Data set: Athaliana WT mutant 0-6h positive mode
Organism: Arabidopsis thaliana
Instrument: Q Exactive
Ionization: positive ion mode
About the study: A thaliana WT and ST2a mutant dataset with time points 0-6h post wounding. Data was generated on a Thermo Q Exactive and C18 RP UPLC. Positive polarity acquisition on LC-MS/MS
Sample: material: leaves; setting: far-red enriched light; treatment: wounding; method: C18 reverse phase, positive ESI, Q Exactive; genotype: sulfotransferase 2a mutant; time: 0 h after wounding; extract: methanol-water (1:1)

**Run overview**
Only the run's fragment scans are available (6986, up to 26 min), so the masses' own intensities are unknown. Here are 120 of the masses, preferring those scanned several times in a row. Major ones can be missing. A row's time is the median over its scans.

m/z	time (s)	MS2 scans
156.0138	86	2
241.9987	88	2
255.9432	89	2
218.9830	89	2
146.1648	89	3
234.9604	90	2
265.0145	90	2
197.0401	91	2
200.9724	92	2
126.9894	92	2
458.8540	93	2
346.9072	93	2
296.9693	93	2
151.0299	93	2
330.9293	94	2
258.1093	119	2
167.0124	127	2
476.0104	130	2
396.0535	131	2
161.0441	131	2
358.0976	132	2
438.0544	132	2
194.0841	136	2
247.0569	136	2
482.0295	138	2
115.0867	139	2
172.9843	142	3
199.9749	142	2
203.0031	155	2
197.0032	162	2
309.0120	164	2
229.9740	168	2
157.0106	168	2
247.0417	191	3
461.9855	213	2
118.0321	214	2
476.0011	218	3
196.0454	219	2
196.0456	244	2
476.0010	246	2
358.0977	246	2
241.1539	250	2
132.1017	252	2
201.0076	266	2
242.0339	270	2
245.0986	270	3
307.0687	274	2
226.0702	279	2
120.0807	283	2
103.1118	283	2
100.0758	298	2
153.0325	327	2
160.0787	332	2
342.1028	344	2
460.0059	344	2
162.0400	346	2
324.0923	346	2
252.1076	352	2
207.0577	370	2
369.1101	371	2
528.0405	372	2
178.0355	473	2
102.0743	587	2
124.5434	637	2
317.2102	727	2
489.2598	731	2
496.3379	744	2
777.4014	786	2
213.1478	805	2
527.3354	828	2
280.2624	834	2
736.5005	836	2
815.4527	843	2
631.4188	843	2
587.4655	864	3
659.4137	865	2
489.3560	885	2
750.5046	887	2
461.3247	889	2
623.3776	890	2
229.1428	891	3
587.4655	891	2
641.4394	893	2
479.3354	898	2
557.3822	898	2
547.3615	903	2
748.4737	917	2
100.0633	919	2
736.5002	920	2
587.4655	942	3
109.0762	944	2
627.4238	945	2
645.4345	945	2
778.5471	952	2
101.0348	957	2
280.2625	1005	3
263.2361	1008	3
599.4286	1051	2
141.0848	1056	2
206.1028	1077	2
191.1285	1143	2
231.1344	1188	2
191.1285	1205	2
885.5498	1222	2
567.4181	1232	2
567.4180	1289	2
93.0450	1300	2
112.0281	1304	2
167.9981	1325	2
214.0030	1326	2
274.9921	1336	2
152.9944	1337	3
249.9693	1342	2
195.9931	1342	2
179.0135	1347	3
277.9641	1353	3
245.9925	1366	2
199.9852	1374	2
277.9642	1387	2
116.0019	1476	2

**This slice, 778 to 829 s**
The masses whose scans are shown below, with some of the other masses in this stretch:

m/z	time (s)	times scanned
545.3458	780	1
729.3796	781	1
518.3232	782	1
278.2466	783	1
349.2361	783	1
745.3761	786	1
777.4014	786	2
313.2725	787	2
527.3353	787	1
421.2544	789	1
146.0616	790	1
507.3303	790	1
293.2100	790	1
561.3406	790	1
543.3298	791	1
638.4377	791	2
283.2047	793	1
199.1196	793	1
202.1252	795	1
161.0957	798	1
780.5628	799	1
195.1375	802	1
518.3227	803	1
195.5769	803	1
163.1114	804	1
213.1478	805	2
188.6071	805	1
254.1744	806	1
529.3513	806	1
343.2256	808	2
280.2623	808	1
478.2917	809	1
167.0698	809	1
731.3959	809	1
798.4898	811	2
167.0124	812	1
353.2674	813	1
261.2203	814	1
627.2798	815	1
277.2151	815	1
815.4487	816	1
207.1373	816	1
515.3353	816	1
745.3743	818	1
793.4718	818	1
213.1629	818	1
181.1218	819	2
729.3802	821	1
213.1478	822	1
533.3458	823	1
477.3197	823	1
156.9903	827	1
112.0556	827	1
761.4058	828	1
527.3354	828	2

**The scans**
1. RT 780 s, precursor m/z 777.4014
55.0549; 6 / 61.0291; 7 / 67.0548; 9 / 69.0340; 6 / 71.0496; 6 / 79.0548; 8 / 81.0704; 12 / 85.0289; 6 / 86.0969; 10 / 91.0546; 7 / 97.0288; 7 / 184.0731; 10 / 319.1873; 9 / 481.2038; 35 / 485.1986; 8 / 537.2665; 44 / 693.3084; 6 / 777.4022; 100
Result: Small ions: 97.0288 C5H5O2+, 91.0546 C7H7+, 86.0969 C5H12N+, 85.0289 C4H5O2+, 81.0704 C6H9+, 79.0548 C6H7+, 71.0496 C4H7O+, 69.0340 C4H5O+, 67.0548 C5H7+, 61.0291 C2H5O2+, 55.0549 C4H7+.

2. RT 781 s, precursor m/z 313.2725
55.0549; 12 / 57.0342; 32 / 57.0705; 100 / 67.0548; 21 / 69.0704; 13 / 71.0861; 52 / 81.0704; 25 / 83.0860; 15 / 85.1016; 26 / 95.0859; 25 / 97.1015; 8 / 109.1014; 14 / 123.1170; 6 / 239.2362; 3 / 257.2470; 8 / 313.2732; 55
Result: Probably MG 16:0, C19H38O4, as [M+H-H2O]+. (p = 0.84).
Annotated peaks: 55.0549: C4H7+; 57.0342: C3H5O+; 57.0705: C4H9+; 67.0548: C5H7+; 69.0704: C5H9+; 71.0861: C5H11+; 81.0704: C6H9+; 83.0860: C6H11+; 85.1016: C6H13+; 95.0859: C7H11+; 97.1015: C7H13+; 109.1014: C8H13+; 123.1170: C9H15+; 313.2732: C19H37O3+ precursor

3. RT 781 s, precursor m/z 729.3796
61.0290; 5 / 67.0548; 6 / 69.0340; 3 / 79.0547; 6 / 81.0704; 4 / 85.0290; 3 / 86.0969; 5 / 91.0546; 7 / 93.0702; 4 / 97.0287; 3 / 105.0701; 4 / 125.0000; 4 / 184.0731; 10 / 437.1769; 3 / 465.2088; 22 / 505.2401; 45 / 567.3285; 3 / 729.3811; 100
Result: Small ions: 105.0701 C8H9+, 97.0287 C5H5O2+, 93.0702 C7H9+, 91.0546 C7H7+, 86.0969 C5H12N+, 85.0290 C4H5O2+, 81.0704 C6H9+, 79.0547 C6H7+, 69.0340 C4H5O+, 67.0548 C5H7+, 61.0290 C2H5O2+. Formula candidates: C35H57N2O14+, score 0.14.

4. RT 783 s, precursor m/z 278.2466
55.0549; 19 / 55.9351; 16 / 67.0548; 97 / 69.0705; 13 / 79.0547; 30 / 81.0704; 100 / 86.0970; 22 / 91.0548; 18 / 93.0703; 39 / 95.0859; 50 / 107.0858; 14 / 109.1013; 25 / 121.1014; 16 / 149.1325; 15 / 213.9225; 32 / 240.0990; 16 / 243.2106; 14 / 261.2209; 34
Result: Tentatively the lipid FA 18:3 amide (C18H31NO, [M+H]+). (p = 0.52).
Annotated peaks: 55.0549: C4H7+; 67.0548: C5H7+; 69.0705: C5H9+; 79.0547: C6H7+; 81.0704: C6H9+; 86.0970: C5H12N+; 91.0548: C7H7+; 93.0703: C7H9+; 95.0859: C7H11+; 107.0858: C8H11+; 109.1013: C8H13+; 121.1014: C9H13+; 149.1325: C11H17+; 243.2106: C18H27+; 261.2209: C18H29O+

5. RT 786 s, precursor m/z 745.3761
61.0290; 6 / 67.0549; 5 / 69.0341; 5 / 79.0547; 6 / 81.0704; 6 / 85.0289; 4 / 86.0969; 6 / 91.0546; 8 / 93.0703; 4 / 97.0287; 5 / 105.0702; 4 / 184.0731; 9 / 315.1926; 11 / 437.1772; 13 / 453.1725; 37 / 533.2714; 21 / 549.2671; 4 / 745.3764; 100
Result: Small ions: 105.0702 C8H9+, 97.0287 C5H5O2+, 93.0703 C7H9+, 91.0546 C7H7+, 86.0969 C5H12N+, 85.0289 C4H5O2+, 81.0704 C6H9+, 79.0547 C6H7+, 69.0341 C4H5O+, 67.0549 C5H7+, 61.0290 C2H5O2+.

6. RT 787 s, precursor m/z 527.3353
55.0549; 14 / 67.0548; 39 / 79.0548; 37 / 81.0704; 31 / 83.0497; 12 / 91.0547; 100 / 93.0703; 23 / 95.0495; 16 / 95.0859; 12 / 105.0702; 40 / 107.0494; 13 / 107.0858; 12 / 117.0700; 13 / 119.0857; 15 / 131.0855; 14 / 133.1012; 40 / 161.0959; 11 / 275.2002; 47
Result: Ion formula probably C32H47O6+. (p = 0.59).
Annotated peaks: 55.0549: C4H7+; 67.0548: C5H7+; 79.0548: C6H7+; 81.0704: C6H9+; 83.0497: C5H7O+; 91.0547: C7H7+; 93.0703: C7H9+; 95.0495: C6H7O+; 95.0859: C7H11+; 105.0702: C8H9+; 107.0494: C7H7O+; 107.0858: C8H11+; 117.0700: C9H9+; 119.0857: C9H11+; 131.0855: C10H11+; 133.1012: C10H13+; 161.0959: C11H13O+; 275.2002: C18H27O2+

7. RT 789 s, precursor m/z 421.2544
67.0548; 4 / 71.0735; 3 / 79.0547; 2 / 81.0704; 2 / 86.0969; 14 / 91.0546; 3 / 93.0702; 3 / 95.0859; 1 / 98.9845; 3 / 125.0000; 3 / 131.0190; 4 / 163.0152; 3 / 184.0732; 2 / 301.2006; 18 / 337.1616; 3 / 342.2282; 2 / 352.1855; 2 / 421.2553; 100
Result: Small ions: 95.0859 C7H11+, 93.0702 C7H9+, 91.0546 C7H7+, 86.0969 C5H12N+, 81.0704 C6H9+, 79.0547 C6H7+, 67.0548 C5H7+.

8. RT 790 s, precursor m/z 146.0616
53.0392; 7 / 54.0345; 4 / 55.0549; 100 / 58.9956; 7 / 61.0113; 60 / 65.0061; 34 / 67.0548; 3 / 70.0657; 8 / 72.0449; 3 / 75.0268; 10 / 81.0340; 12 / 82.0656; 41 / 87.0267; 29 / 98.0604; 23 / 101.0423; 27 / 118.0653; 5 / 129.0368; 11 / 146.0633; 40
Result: Ion C6H12NOS+, likely [M+H]+ of C6H11NOS; structure open. (p = 0.85).
Annotated peaks: 53.0392: C4H5+; 55.0549: C4H7+; 58.9956: C2H3S+; 61.0113: C2H5S+; 65.0061: CH5OS+; 70.0657: C4H8N+; 75.0268: C3H7S+; 81.0340: C5H5O+; 82.0656: C5H8N+; 87.0267: C4H7S+; 98.0604: C5H8NO+; 101.0423: C5H9S+; 129.0368: C6H9OS+; 146.0633: C6H12NOS+ precursor

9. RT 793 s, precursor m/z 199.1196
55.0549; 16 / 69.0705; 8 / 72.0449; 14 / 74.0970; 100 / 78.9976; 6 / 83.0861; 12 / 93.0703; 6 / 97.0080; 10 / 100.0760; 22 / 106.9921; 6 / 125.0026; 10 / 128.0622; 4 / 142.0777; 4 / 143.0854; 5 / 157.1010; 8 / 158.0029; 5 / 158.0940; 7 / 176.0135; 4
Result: Small ions: 100.0760 C5H10NO+, 93.0703 C7H9+, 83.0861 C6H11+, 74.0970 C4H12N+, 72.0449 C3H6NO+, 69.0705 C5H9+, 55.0549 C4H7+. Formula candidates: C6H20N2O3P+, score 0.11.

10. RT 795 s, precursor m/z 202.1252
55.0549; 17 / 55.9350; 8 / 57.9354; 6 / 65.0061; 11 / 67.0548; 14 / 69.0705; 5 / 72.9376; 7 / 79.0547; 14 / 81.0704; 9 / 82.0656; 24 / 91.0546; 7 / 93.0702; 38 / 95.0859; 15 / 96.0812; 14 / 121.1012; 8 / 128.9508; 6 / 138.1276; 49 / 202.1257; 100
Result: [M+H]+ of C10H19NOS; best candidate, uncertain: 9-methanesulfinylnonanenitrile, C[S+]([O-])CCCCCCCCC#N. (p = 0.64).
Annotated peaks: 55.0549: C4H7+; 65.0061: CH5OS+; 67.0548: C5H7+; 69.0705: C5H9+; 79.0547: C6H7+; 81.0704: C6H9+; 82.0656: C5H8N+; 91.0546: C7H7+; 93.0702: C7H9+; 95.0859: C7H11+; 96.0812: C6H10N+; 121.1012: C9H13+; 138.1276: C9H16N+; 202.1257: C10H20NOS+ precursor
Candidates for C10H19NOS [M+H]+, with the chance of each: 9-methanesulfinylnonanenitrile, C[S+]([O-])CCCCCCCCC#N, p=0.64; none of these, p=0.36

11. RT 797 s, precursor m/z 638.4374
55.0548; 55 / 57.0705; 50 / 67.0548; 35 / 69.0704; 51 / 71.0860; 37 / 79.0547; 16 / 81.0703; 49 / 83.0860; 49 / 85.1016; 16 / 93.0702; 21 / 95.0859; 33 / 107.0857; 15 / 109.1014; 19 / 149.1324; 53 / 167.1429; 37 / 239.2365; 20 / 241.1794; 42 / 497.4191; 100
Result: Composition C32H65NO9P+; not identified further. (p = 0.99). Class: Glycerophospholipids.
Annotated peaks: 55.0548: C4H7+; 57.0705: C4H9+; 67.0548: C5H7+; 69.0704: C5H9+; 71.0860: C5H11+; 79.0547: C6H7+; 81.0703: C6H9+; 83.0860: C6H11+; 85.1016: C6H13+; 93.0702: C7H9+; 95.0859: C7H11+; 107.0857: C8H11+; 109.1014: C8H13+; 149.1324: C11H17+; 167.1429: C11H19O+; 239.2365: C16H31O+

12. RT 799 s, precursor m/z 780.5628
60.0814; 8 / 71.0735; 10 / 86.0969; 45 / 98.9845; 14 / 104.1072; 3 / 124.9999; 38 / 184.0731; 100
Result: Small ions: 86.0969 C5H12N+, 60.0814 C3H10N+.

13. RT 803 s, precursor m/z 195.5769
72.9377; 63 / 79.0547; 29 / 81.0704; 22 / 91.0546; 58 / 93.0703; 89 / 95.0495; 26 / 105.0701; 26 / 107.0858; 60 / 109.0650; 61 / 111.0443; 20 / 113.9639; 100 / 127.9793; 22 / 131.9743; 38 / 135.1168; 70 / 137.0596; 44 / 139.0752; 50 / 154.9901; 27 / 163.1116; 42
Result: Unassigned.

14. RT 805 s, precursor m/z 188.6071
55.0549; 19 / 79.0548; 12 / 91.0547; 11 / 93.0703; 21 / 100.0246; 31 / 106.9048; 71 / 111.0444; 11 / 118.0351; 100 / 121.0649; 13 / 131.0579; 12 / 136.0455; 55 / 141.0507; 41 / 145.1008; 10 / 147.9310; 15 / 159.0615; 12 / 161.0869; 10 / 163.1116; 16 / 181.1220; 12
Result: Unassigned.

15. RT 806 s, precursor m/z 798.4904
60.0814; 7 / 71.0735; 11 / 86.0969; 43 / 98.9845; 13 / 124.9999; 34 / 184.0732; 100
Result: Ion formula probably C42H73NO11P+. (p = 0.76). Class: Glycerophospholipids.
Annotated peaks: 60.0814: C3H10N+; 86.0969: C5H12N+; 98.9845: H4O4P+; 124.9999: C2H6O4P+; 184.0732: C5H15NO4P+

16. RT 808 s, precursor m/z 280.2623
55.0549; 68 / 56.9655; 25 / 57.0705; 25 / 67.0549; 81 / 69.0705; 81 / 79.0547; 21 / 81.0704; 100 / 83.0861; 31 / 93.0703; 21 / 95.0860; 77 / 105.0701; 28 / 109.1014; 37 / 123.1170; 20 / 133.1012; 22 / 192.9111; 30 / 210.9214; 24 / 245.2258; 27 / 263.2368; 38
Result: Tentatively the lipid FA 18:2 amide (C18H33NO, [M+H]+). (p = 0.64).
Annotated peaks: 55.0549: C4H7+; 57.0705: C4H9+; 67.0549: C5H7+; 69.0705: C5H9+; 79.0547: C6H7+; 81.0704: C6H9+; 83.0861: C6H11+; 93.0703: C7H9+; 95.0860: C7H11+; 105.0701: C8H9+; 109.1014: C8H13+; 123.1170: C9H15+; 133.1012: C10H13+; 263.2368: C18H31O+

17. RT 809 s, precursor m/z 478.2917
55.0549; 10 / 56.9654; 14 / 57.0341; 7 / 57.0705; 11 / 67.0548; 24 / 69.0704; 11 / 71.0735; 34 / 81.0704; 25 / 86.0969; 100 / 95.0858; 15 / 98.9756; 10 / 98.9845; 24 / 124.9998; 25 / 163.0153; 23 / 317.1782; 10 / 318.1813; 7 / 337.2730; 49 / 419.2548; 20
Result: Ion formula probably C23H45NO7P+. (p = 0.77).
Annotated peaks: 55.0549: C4H7+; 57.0341: C3H5O+; 57.0705: C4H9+; 67.0548: C5H7+; 69.0704: C5H9+; 81.0704: C6H9+; 86.0969: C5H12N+; 95.0858: C7H11+; 98.9845: H4O4P+; 124.9998: C2H6O4P+; 163.0153: C5H8O4P+

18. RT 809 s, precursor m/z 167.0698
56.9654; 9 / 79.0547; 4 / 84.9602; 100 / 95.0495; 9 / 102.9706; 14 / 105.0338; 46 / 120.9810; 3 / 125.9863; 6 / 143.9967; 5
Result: Composition C9H11O3+; not identified further. Some main peaks are unassigned, so the spectrum may be mixed.

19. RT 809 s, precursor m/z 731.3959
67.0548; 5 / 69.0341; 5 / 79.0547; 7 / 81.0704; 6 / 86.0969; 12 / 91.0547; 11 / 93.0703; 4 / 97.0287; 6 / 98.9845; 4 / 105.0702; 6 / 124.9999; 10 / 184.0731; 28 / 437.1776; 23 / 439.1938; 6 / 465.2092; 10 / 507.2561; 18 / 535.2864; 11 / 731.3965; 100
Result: Small ions: 105.0702 C8H9+, 97.0287 C5H5O2+, 93.0703 C7H9+, 91.0547 C7H7+, 86.0969 C5H12N+, 81.0704 C6H9+, 79.0547 C6H7+, 69.0341 C4H5O+, 67.0548 C5H7+.

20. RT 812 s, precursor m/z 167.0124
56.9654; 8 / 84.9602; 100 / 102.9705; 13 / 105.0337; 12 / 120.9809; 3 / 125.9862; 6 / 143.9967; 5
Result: Likely inorganic or metal-containing ion. (p = 0.80)

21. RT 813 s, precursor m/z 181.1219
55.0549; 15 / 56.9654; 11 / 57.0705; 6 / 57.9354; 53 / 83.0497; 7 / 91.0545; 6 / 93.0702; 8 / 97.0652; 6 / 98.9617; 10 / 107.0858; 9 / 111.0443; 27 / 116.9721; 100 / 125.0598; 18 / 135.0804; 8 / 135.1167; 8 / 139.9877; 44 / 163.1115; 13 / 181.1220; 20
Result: Ion C11H17O2+, likely [M+H]+ of C11H16O2; structure open. Some main peaks are unassigned, so the spectrum may be mixed.

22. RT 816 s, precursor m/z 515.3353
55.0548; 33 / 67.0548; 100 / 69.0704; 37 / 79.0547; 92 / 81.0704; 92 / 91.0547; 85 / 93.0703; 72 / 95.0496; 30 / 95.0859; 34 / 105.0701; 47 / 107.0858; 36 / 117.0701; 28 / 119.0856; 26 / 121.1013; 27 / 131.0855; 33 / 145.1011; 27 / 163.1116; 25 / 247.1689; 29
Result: Ion formula probably C31H47O6+. (p = 0.77).
Annotated peaks: 55.0548: C4H7+; 67.0548: C5H7+; 69.0704: C5H9+; 79.0547: C6H7+; 81.0704: C6H9+; 91.0547: C7H7+; 93.0703: C7H9+; 95.0496: C6H7O+; 95.0859: C7H11+; 105.0701: C8H9+; 107.0858: C8H11+; 117.0701: C9H9+; 119.0856: C9H11+; 121.1013: C9H13+; 131.0855: C10H11+; 145.1011: C11H13+; 163.1116: C11H15O+; 247.1689: C16H23O2+

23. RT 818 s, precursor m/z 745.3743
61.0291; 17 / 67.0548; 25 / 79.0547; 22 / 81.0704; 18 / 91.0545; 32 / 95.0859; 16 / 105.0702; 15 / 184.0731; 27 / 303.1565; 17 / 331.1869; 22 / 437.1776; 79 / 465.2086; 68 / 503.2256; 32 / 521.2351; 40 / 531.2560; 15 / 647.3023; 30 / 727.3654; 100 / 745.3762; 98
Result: Mass differences fit H2O to 727.3654. Formula candidates: C42H51F2N4O6+, score 0.76; C35H57N2O15+, score 0.14. The first would be C42H50F2N4O6 as [M+H]+. Under C42H51F2N4O6+: fragment formulas: 727.3654 C42H49F2N4O5+, 647.3023 C39H40FN4O4+, 105.0702 C8H9+, 95.0859 C7H11+, 91.0545 C7H7+, 81.0704 C6H9+, 67.0548 C5H7+, 61.0291 C2H5O2+.

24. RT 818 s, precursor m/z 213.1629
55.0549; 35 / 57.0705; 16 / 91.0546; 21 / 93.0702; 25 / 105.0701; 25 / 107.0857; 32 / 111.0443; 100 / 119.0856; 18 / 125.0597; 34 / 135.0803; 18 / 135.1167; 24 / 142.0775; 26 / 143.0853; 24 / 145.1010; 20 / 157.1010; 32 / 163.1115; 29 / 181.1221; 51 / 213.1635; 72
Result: Ion formula probably C16H21+. The call may need more than this one scan. (p = 0.82).
Annotated peaks: 55.0549: C4H7+; 57.0705: C4H9+; 91.0546: C7H7+; 93.0702: C7H9+; 105.0701: C8H9+; 107.0857: C8H11+; 119.0856: C9H11+; 135.1167: C10H15+; 142.0775: C11H10+•; 143.0853: C11H11+; 145.1010: C11H13+; 157.1010: C12H13+; 213.1635: C16H21+ precursor

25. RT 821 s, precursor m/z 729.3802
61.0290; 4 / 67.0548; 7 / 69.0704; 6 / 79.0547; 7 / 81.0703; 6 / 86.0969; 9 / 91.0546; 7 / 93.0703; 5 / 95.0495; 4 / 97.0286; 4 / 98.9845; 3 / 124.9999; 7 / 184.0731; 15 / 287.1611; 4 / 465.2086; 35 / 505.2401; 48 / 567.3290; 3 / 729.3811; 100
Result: Small ions: 97.0286 C5H5O2+, 95.0495 C6H7O+, 93.0703 C7H9+, 91.0546 C7H7+, 86.0969 C5H12N+, 81.0703 C6H9+, 79.0547 C6H7+, 69.0704 C5H9+, 67.0548 C5H7+, 61.0290 C2H5O2+.

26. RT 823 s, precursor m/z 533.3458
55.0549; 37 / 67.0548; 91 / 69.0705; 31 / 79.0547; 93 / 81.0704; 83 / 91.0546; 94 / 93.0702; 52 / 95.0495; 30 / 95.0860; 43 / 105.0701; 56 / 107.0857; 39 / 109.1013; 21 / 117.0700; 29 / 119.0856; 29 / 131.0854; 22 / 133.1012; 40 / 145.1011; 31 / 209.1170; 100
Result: Ion formula probably C31H49O7+. (p = 0.81).
Annotated peaks: 55.0549: C4H7+; 67.0548: C5H7+; 69.0705: C5H9+; 79.0547: C6H7+; 81.0704: C6H9+; 91.0546: C7H7+; 93.0702: C7H9+; 95.0495: C6H7O+; 95.0860: C7H11+; 105.0701: C8H9+; 107.0857: C8H11+; 109.1013: C8H13+; 117.0700: C9H9+; 119.0856: C9H11+; 131.0854: C10H11+; 133.1012: C10H13+; 145.1011: C11H13+; 209.1170: C12H17O3+

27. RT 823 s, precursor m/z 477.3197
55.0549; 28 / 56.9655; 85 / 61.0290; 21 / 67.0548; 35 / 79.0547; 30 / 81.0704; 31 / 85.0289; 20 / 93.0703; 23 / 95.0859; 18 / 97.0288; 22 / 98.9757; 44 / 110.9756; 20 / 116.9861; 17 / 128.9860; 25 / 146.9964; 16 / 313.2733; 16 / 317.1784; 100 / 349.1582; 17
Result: Small ions: 97.0288 C5H5O2+, 95.0859 C7H11+, 93.0703 C7H9+, 85.0289 C4H5O2+, 81.0704 C6H9+, 79.0547 C6H7+, 67.0548 C5H7+, 61.0290 C2H5O2+, 55.0549 C4H7+.

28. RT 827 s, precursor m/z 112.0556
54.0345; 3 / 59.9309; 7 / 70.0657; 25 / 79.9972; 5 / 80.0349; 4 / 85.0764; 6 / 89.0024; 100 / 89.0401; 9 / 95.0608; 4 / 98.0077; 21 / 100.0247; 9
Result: Unknown.

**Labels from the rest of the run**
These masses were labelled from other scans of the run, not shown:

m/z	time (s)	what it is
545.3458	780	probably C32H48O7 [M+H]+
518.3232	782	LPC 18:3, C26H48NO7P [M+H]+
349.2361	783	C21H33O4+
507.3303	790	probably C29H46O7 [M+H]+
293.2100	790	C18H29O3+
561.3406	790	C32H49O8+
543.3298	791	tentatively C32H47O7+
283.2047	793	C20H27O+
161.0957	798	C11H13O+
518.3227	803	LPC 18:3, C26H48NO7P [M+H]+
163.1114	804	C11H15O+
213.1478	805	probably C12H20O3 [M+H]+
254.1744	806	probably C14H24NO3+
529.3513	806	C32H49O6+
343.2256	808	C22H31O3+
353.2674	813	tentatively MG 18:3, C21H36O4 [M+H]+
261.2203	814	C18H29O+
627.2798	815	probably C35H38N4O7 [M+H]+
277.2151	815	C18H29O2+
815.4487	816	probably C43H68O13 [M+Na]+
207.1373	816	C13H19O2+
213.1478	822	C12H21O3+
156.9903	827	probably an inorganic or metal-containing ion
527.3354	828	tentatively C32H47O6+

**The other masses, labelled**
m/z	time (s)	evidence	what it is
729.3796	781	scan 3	not assigned
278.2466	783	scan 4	tentatively FA 18:3 amide, C18H31NO [M+H]+
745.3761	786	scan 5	not assigned
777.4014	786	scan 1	not assigned
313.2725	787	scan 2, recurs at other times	likely MG 16:0, C19H38O4 [M+H-H2O]+ (perhaps background, or a peak's tail)
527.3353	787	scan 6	tentatively C32H47O6+
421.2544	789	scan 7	not assigned
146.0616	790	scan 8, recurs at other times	probably C6H11NOS [M+H]+ (perhaps background, or a peak's tail)
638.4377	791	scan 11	C32H65NO9P+
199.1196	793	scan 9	not assigned
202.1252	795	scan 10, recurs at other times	tentatively 9-methanesulfinylnonanenitrile, C10H19NOS [M+H]+ (perhaps background, or a peak's tail)
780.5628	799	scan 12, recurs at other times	not assigned (perhaps background, or a peak's tail)
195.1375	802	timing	probably [M+H-H2O]+ of the molecule that gives 213.1478 (C12H20O3)
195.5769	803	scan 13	not assigned
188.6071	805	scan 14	not assigned
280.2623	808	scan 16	tentatively FA 18:2 amide, C18H33NO [M+H]+
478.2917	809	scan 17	tentatively C23H45NO7P+
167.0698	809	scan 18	probably C9H11O3+ (the spectrum may be mixed)
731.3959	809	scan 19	not assigned
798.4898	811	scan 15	tentatively C42H73NO11P+
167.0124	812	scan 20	probably an inorganic or metal-containing ion
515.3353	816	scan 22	tentatively C31H47O6+
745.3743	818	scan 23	not assigned
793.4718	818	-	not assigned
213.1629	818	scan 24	tentatively C16H21+
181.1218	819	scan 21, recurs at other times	probably C11H16O2 [M+H]+ (the spectrum may be mixed) (perhaps background, or a peak's tail)
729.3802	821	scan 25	not assigned
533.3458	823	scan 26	tentatively C31H49O7+
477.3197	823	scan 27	not assigned
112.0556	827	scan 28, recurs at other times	not assigned (perhaps background, or a peak's tail)
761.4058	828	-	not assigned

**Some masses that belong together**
- At 805 s, 2 masses probably come from one molecule, C12H20O3: 213.1478 [M+H]+ and 195.1375 [M+H-H2O]+.